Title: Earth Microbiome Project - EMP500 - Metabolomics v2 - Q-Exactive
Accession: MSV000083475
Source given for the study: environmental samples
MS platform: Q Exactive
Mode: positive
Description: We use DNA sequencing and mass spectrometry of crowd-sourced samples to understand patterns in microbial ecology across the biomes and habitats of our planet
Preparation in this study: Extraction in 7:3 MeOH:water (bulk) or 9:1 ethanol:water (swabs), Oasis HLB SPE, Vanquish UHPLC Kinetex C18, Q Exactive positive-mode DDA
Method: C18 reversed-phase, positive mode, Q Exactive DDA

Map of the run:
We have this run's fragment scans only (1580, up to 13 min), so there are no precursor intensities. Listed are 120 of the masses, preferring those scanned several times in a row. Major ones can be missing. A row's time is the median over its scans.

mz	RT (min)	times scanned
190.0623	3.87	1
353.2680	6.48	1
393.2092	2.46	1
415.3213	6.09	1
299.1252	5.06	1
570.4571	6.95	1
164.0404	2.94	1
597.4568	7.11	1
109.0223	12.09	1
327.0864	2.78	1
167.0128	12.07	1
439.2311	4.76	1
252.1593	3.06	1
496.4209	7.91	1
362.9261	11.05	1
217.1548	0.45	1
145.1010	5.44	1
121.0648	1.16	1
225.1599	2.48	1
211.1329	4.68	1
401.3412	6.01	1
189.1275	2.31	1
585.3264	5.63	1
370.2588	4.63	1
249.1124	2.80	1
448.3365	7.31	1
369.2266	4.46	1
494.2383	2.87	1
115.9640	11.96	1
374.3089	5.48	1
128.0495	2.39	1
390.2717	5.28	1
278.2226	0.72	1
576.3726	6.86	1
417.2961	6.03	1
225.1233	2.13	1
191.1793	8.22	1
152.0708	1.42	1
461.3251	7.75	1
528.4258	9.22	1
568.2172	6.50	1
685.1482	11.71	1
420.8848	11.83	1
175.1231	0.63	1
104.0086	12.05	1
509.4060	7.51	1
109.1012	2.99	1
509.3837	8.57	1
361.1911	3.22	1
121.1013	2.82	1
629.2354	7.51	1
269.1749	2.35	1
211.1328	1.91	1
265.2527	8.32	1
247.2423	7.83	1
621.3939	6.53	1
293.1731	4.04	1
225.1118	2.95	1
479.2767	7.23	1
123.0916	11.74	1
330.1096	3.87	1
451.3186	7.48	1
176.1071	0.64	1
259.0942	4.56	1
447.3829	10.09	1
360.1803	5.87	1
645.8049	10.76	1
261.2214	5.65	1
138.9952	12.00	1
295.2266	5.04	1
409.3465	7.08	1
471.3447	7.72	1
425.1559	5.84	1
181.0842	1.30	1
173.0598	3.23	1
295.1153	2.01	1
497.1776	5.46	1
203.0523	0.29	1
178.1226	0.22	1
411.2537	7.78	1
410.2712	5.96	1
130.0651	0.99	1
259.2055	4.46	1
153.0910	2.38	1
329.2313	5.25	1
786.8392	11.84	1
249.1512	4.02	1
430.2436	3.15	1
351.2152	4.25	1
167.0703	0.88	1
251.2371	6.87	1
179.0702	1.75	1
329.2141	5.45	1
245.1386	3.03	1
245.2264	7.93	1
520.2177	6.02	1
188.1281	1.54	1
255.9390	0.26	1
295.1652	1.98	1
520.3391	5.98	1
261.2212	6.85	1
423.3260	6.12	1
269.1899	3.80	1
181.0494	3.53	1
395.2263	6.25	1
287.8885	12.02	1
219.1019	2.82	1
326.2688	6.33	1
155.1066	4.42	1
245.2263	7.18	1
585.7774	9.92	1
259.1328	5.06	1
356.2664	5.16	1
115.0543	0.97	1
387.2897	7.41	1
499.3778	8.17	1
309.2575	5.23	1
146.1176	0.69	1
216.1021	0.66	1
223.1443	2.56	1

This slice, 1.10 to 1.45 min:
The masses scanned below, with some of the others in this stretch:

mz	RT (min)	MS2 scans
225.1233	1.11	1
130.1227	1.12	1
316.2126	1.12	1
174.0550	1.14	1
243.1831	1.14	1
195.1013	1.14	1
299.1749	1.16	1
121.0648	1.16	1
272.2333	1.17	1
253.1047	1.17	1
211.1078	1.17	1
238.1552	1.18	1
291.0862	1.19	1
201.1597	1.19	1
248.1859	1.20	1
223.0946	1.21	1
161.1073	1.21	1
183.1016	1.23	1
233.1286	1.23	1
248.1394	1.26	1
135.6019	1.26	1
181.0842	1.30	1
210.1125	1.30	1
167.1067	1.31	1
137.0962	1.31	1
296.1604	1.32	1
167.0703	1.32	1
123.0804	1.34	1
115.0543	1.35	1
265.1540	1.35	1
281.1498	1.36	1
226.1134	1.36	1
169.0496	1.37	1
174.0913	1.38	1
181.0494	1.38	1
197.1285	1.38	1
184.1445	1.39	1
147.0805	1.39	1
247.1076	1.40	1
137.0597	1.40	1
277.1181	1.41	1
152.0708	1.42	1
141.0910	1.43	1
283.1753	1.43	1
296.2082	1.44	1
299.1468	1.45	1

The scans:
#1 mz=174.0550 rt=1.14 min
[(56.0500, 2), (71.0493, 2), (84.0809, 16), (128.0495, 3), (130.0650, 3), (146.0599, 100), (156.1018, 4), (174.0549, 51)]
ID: Composition C10H8NO2+; not identified further.
Fragment ions: 146.0599 C9H8NO+ (CO lost); 174.0549 C10H8NO2+ (precursor)

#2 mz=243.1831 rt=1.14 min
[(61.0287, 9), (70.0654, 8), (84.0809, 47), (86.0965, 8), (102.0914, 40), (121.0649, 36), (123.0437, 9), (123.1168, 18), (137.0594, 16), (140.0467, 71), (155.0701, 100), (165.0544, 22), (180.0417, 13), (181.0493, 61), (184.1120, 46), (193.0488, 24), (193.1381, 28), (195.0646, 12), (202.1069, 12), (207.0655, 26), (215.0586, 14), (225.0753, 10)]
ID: By mass alone: 123.1168 C9H15+, 102.0914 C5H12NO+, 86.0965 C5H12N+, 84.0809 C5H10N+, 70.0654 C4H8N+. Possible markers: 84.0809 (lysine or pipecolate immonium).

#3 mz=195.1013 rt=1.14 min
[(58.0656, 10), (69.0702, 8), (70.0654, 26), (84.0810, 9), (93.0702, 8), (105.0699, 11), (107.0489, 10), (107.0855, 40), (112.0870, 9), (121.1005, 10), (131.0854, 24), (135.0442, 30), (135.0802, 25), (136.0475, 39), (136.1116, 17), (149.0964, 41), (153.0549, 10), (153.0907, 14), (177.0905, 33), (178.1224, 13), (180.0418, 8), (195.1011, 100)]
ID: Losses from the precursor: H2O to 177.0905, CH2O2 to 149.0964, C2H4O2 to 135.0802, CH2O2 + H2O to 131.0854. By mass alone: 153.0549 C8H9O3+, 149.0964 C10H13O+, 135.0802 C9H11O+, 131.0854 C10H11+, 107.0855 C8H11+, 107.0489 C7H7O+, 105.0699 C8H9+, 93.0702 C7H9+, 84.0810 C5H10N+, 70.0654 C4H8N+, 69.0702 C5H9+, 58.0656 C3H8N+. Possible markers: 84.0810 (lysine or pipecolate immonium), 70.0654 (proline immonium).

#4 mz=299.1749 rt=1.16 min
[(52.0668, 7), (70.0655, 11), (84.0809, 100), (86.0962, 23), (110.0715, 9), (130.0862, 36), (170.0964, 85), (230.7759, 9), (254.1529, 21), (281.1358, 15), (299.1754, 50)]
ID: Best ion formula, uncertain: C18H23N2O2+.
Fragment ions: 70.0655 C4H8N+; 84.0809 C5H10N+; 86.0962 C5H12N+; 130.0862 C6H12NO2+; 170.0964 C12H12N+; 254.1529 C17H20NO+ (CH3NO lost); 299.1754 C18H23N2O2+ (precursor)

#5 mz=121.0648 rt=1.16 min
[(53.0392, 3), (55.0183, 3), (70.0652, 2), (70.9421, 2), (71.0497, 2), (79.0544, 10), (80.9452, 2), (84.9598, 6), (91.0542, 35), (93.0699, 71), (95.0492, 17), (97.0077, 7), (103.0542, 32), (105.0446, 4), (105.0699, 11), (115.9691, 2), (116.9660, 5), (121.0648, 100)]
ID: Composition C8H9O+; not identified further.
Fragment ions: 53.0392 C4H5+ (C4H4O lost); 79.0544 C6H7+ (C2H2O lost); 91.0542 C7H7+ (CH2O lost); 93.0699 C7H9+ (CO lost); 95.0492 C6H7O+ (C2H2 lost); 103.0542 C8H7+ (H2O lost); 121.0648 C8H9O+ (precursor)

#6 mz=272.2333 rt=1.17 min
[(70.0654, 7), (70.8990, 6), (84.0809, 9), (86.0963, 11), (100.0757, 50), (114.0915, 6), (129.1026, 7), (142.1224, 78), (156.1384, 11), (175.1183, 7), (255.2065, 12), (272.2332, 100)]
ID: Best ion formula, uncertain: C14H30N3O2+.
Fragment ions: 70.0654 C4H8N+; 84.0809 C5H10N+; 86.0963 C5H12N+; 100.0757 C5H10NO+; 114.0915 C6H12NO+; 129.1026 C6H13N2O+; 142.1224 C8H16NO+; 156.1384 C9H18NO+; 255.2065 C14H27N2O2+ (NH3 lost); 272.2332 C14H30N3O2+ (precursor)

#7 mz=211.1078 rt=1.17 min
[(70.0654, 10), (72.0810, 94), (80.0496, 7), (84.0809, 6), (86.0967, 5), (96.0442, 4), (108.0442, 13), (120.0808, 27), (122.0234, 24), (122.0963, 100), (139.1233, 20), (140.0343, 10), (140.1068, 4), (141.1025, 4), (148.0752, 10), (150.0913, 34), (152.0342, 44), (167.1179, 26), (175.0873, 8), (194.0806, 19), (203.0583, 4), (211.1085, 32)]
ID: C10H15N2O3+; most likely C10H14N2O3 as [M+H]+. No structure assigned.
Candidates for C10H14N2O3 [M+H]+, with the chance of each: 0.12 NCCCCn1c(C=O)ccc1C(=O)O (in silico); 0.88 other
Fragment ions: 70.0654 C4H8N+; 72.0810 C4H10N+; 80.0496 C5H6N+; 84.0809 C5H10N+; 86.0967 C5H12N+; 108.0442 C6H6NO+; 120.0808 C8H10N+ (C2H5NO3 lost); 122.0234 C6H4NO2+ (C4H11NO lost); 122.0963 C8H12N+ (C2H3NO3 lost); 139.1233 C8H15N2+ (C2O3 lost); 140.0343 C6H6NO3+ (C4H9N lost); 140.1068 C8H14NO+ (C2HNO2 lost); 148.0752 C9H10NO+ (CH5NO2 lost); 150.0913 C9H12NO+ (CH3NO2 lost); 152.0342 C7H6NO3+ (C3H9N lost); 167.1179 C9H15N2O+ (CO2 lost); 175.0873 C10H11N2O+ (2 H2O lost); 194.0806 C10H12NO3+ (NH3 lost); 211.1085 C10H15N2O3+ (precursor)

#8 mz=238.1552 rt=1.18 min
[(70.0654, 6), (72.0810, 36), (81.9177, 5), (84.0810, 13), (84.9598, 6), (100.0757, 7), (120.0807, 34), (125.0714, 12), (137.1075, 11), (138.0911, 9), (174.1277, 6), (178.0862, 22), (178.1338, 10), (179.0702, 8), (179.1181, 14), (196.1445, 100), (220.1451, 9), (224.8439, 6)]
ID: Composition C12H20N3O2+; not identified further.
Fragment ions: 70.0654 C4H8N+; 72.0810 C4H10N+; 84.0810 C5H10N+; 100.0757 C5H10NO+; 120.0807 C8H10N+; 125.0714 C6H9N2O+; 137.1075 C8H13N2+; 138.0911 C8H12NO+; 178.0862 C10H12NO2+ (C2H8N2 lost); 178.1338 C10H16N3+ (C2H4O2 lost); 179.1181 C10H15N2O+ (C2H5NO lost); 196.1445 C10H18N3O+ (C2H2O lost); 220.1451 C12H18N3O+ (H2O lost)

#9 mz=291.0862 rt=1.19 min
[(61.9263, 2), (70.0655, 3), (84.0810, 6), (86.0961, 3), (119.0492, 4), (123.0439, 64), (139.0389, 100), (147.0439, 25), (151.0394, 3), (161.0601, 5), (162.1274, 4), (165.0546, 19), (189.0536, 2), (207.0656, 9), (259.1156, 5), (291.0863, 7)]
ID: [M+H]+, C15H14O6, C1(c2ccc(O)c(O)c2)Oc2cc(O)cc(O)c2CC1O, epicatechin [level 2] Alternative with the same formula: 3`,4,4`,5,7-Pentahydroxyflavan (Oc1cc(O)c2c(c1)OC(c1ccc(O)c(O)c1)CC2O).
Fragment ions: 119.0492 C8H7O+; 123.0439 C7H7O2+; 139.0389 C7H7O3+; 147.0439 C9H7O2+; 151.0394 C8H7O3+; 161.0601 C10H9O2+; 165.0546 C9H9O3+; 189.0536 C11H9O3+; 207.0656 C11H11O4+ (C4H4O2 lost); 291.0863 C15H15O6+ (precursor)

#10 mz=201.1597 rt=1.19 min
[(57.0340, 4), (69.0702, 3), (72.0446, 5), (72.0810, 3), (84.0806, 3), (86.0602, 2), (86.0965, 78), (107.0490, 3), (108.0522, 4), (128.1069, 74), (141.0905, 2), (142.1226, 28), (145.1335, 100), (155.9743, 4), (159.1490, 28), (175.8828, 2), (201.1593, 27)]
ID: [M+H]+ of C10H20N2O2; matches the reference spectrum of CCC(=O)NCCCCCNC(C)=O. Regioisomers cannot be ruled out by MS2.
Fragment ions: 57.0340 C3H5O+; 69.0702 C5H9+; 72.0446 C3H6NO+; 72.0810 C4H10N+; 84.0806 C5H10N+; 86.0602 C4H8NO+; 86.0965 C5H12N+; 128.1069 C7H14NO+ (C3H7NO lost); 142.1226 C8H16NO+ (*CCCCCNC(=O)CC); 145.1335 C7H17N2O+ (*NCCCCCNC(C)=O); 159.1490 C8H19N2O+ (C2H2O lost); 201.1593 C10H21N2O2+ (precursor)

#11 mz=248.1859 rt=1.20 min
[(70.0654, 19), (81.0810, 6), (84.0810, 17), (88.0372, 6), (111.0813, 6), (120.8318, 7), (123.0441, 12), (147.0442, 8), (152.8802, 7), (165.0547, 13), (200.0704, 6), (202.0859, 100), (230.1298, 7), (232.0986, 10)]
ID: Best ion formula, uncertain: C12H26NO4+. A better scan would help confirm this.

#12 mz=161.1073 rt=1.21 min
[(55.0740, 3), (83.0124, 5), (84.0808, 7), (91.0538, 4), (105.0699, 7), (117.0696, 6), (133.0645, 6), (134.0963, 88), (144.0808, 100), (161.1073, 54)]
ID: C10H13N2+; most likely C10H12N2 as [M+H]+. No structure assigned.
Fragment ions: 84.0808 C5H10N+ (C5H3N lost); 105.0699 C8H9+ (C2H4N2 lost); 117.0696 C9H9+ (CH4N2 lost); 134.0963 C9H12N+ (HCN lost); 144.0808 C10H10N+ (NH3 lost); 161.1073 C10H13N2+ (precursor)

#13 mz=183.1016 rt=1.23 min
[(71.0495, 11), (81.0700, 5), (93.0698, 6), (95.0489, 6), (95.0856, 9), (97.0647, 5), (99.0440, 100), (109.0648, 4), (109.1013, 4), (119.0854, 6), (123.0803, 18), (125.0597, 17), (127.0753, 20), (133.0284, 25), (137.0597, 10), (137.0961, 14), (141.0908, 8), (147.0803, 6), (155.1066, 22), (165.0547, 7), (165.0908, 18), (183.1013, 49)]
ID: Composition C10H15O3+; not identified further.
Fragment ions: 71.0495 C4H7O+; 81.0700 C6H9+; 93.0698 C7H9+ (C3H6O3 lost); 95.0489 C6H7O+ (C4H8O2 lost); 95.0856 C7H11+ (C3H4O3 lost); 97.0647 C6H9O+ (C4H6O2 lost); 99.0440 C5H7O2+ (C5H8O lost); 109.0648 C7H9O+ (C3H6O2 lost); 119.0854 C9H11+ (CH2O2 + H2O lost); 123.0803 C8H11O+ (C2H4O2 lost); 125.0597 C7H9O2+ (C3H6O lost); 127.0753 C7H11O2+ (C3H4O lost); 137.0597 C8H9O2+ (C2H6O lost); 137.0961 C9H13O+ (CH2O2 lost); 141.0908 C8H13O2+ (C2H2O lost); 147.0803 C10H11O+ (2 H2O lost); 155.1066 C9H15O2+ (CO lost); 165.0908 C10H13O2+ (H2O lost); 183.1013 C10H15O3+ (precursor)

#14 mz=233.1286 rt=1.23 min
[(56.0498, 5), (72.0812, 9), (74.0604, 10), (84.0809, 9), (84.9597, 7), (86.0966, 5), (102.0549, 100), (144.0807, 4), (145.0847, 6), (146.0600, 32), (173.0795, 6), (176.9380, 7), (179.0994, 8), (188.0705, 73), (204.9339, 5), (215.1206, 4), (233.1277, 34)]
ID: C13H17N2O2+; most likely C13H16N2O2 as [M+H]+. No structure assigned.
Candidates for C13H16N2O2 [M+H]+, with the chance of each: 0.28 2-(dimethylamino)-3-(1H-indol-3-yl)propanoic acid, CN(C)C(Cc1c[nH]c2ccccc12)C(=O)O; 0.72 other
Fragment ions: 56.0498 C3H6N+; 72.0812 C4H10N+; 74.0604 C3H8NO+; 84.0809 C5H10N+; 86.0966 C5H12N+; 102.0549 C4H8NO2+; 144.0807 C10H10N+ (C3H7NO2 lost); 146.0600 C9H8NO+ (C4H9NO lost); 188.0705 C11H10NO2+ (C2H7N lost); 233.1277 C13H17N2O2+ (precursor)

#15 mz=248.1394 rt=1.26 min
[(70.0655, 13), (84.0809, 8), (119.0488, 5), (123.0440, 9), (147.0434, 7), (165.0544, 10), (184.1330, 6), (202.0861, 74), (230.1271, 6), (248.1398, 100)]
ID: C13H18N3O2+; most likely C13H17N3O2 as [M+H]+. No structure assigned.
Fragment ions: 70.0655 C4H8N+; 84.0809 C5H10N+; 119.0488 C8H7O+; 123.0440 C7H7O2+; 147.0434 C9H7O2+; 202.0861 C12H12NO2+ (CH6N2 lost); 248.1398 C13H18N3O2+ (precursor)

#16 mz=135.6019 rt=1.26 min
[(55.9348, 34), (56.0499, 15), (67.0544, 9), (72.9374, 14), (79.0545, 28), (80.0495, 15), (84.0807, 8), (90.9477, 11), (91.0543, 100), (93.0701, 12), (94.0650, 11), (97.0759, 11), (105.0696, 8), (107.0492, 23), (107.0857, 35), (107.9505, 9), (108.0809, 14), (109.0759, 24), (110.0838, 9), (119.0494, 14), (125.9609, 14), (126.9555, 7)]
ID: Unknown.

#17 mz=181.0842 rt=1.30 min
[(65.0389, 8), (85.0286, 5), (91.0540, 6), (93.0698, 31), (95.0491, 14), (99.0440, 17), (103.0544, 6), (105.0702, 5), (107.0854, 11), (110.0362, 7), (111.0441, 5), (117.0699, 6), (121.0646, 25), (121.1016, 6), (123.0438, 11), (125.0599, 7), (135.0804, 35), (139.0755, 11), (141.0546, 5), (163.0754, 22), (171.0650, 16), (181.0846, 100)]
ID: By mass alone: 141.0546 C7H9O3+, 139.0755 C8H11O2+, 135.0804 C9H11O+, 125.0599 C7H9O2+, 123.0438 C7H7O2+, 121.0646 C8H9O+, 117.0699 C9H9+, 111.0441 C6H7O2+, 107.0854 C8H11+, 105.0702 C8H9+, 103.0544 C8H7+, 99.0440 C5H7O2+, 95.0491 C6H7O+, 93.0698 C7H9+, 91.0540 C7H7+, 85.0286 C4H5O2+. Possible markers: 91.0540 (benzyl or tropylium).

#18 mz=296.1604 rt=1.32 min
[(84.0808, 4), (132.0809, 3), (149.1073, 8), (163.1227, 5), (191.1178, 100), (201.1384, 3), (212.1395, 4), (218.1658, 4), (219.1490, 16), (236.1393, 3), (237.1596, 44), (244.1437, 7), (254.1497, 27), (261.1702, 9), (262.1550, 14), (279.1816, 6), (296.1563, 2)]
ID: Composition C14H22N3O4+; not identified further.
Fragment ions: 84.0808 C5H10N+; 149.1073 C9H13N2+; 163.1227 C10H15N2+; 191.1178 C11H15N2O+; 219.1490 C13H19N2O+ (CH3NO3 lost); 237.1596 C13H21N2O2+ (CHNO2 lost); 254.1497 C12H20N3O3+ (C2H2O lost)

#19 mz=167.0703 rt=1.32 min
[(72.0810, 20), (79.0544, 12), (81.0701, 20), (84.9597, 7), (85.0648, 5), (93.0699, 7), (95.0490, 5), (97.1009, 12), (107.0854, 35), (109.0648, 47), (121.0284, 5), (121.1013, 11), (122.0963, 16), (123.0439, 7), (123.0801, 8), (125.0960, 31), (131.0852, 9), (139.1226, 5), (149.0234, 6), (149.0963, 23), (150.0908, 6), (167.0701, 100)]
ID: C9H11O3+; most likely C9H10O3 as [M+H]+. No structure assigned. A better scan would help confirm this.
Candidates for C9H10O3 [M+H]+, with the chance of each: 0.10 4-Methoxybenzyl formate, COc1ccc(COC=O)cc1; 0.06 3-(4-hydroxyphenyl)propionic acid, O=C(O)CCc1ccc(O)cc1; 0.03 COC(C(=O)O)c1ccccc1; 0.81 other
Fragment ions: 79.0544 C6H7+ (C3H4O3 lost); 81.0701 C6H9+ (C3H2O3 lost); 85.0648 C5H9O+ (C4H2O2 lost); 93.0699 C7H9+ (C2H2O3 lost); 95.0490 C6H7O+ (C3H4O2 lost); 109.0648 C7H9O+ (C2H2O2 lost); 121.0284 C7H5O2+ (C2H6O lost); 123.0439 C7H7O2+ (C2H4O lost); 123.0801 C8H11O+ (CO2 lost); 167.0701 C9H11O3+ (precursor)

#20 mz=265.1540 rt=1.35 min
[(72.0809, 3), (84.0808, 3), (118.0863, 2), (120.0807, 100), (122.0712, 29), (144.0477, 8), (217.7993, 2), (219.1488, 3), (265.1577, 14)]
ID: [M+H]+ of C14H20N2O3. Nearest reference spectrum Phenylalanylvaline, CC(C)C(NC(=O)C(N)Cc1ccccc1)C(=O)O; the fit is partial, so an isomer is as likely.
Fragment ions: 72.0809 C4H10N+; 84.0808 C5H10N+; 118.0863 C5H12NO2+; 120.0807 C8H10N+; 219.1488 C13H19N2O+ (CH2O2 lost); 265.1577 C14H21N2O3+ (precursor)

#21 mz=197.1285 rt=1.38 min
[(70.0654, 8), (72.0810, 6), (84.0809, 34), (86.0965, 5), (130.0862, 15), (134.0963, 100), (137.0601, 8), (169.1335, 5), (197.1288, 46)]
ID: Composition C10H17N2O2+; not identified further.
Fragment ions: 70.0654 C4H8N+; 72.0810 C4H10N+; 84.0809 C5H10N+; 86.0965 C5H12N+; 130.0862 C6H12NO2+ (C4H5N lost); 134.0963 C9H12N+ (CH5NO2 lost); 137.0601 C8H9O2+ (C2H8N2 lost); 169.1335 C9H17N2O+ (CO lost); 197.1288 C10H17N2O2+ (precursor)

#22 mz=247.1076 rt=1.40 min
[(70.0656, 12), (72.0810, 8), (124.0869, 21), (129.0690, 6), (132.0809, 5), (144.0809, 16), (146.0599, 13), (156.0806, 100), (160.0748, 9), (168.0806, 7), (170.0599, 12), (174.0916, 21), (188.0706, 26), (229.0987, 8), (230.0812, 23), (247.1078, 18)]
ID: C13H15N2O3+; most likely C13H14N2O3 as [M+H]+. No structure assigned.
Candidates for C13H14N2O3 [M+H]+, with the chance of each: 0.43 O=C(O)C1Cc2c([nH]c3ccccc23)C(CO)N1; 0.04 2-amino-5-(1H-indol-3-yl)-4-oxopentanoic acid, NC(CC(=O)Cc1c[nH]c2ccccc12)C(=O)O; 0.53 other
Fragment ions: 70.0656 C4H8N+; 72.0810 C4H10N+; 129.0690 C10H9+; 132.0809 C9H10N+; 144.0809 C10H10N+; 146.0599 C9H8NO+; 156.0806 C11H10N+ (C2H5NO3 lost); 160.0748 C10H10NO+ (C3H5NO2 lost); 168.0806 C12H10N+ (CH5NO3 lost); 170.0599 C11H8NO+ (C2H7NO2 lost); 174.0916 C11H12NO+ (C2H3NO2 lost); 188.0706 C11H10NO2+ (C2H5NO lost); 230.0812 C13H12NO3+ (NH3 lost); 247.1078 C13H15N2O3+ (precursor)

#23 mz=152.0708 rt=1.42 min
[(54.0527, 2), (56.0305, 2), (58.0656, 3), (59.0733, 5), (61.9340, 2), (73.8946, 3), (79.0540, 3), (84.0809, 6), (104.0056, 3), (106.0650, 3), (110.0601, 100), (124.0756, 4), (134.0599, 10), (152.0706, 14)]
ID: Composition C8H10NO2+; not identified further.
Fragment ions: 110.0601 C6H8NO+ (C2H2O lost); 134.0599 C8H8NO+ (H2O lost); 152.0706 C8H10NO2+ (precursor)

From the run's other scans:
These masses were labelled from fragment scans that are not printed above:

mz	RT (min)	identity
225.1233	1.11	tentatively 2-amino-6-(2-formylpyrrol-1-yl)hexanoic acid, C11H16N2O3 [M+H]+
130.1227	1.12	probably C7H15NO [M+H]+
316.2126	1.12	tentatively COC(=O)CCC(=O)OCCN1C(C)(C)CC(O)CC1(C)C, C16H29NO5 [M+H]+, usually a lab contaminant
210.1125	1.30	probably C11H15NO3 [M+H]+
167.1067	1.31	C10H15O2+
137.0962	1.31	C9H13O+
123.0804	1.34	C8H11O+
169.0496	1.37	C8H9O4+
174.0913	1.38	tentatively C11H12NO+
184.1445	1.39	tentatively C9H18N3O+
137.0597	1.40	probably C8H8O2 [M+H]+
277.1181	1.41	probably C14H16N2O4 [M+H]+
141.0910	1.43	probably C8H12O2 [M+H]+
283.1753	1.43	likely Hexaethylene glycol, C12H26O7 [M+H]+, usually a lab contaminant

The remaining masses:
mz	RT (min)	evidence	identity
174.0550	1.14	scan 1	C10H8NO2+
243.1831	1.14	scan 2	unknown
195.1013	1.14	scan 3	unknown
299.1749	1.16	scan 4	tentatively C18H23N2O2+
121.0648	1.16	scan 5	C8H9O+
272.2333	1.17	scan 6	tentatively C14H30N3O2+
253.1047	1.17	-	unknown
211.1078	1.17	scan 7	probably C10H14N2O3 [M+H]+
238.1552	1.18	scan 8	C12H20N3O2+
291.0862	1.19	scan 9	putatively epicatechin or an isomer, C15H14O6 [M+H]+
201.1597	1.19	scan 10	putatively CCC(=O)NCCCCCNC(C)=O, C10H20N2O2 [M+H]+
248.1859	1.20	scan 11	tentatively C12H26NO4+
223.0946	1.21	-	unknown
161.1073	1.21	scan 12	probably C10H12N2 [M+H]+
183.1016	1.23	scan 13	C10H15O3+
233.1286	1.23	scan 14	probably C13H16N2O2 [M+H]+
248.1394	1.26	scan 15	probably C13H17N3O2 [M+H]+
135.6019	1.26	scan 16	unknown
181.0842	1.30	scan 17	unknown
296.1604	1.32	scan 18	C14H22N3O4+
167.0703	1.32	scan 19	probably C9H10O3 [M+H]+
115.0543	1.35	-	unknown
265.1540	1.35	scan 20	tentatively Phenylalanylvaline or an isomer, C14H20N2O3 [M+H]+
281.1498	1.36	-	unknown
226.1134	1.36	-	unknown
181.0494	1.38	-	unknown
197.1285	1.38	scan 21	C10H17N2O2+
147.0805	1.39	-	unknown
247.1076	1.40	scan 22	probably C13H14N2O3 [M+H]+
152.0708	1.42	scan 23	C8H10NO2+
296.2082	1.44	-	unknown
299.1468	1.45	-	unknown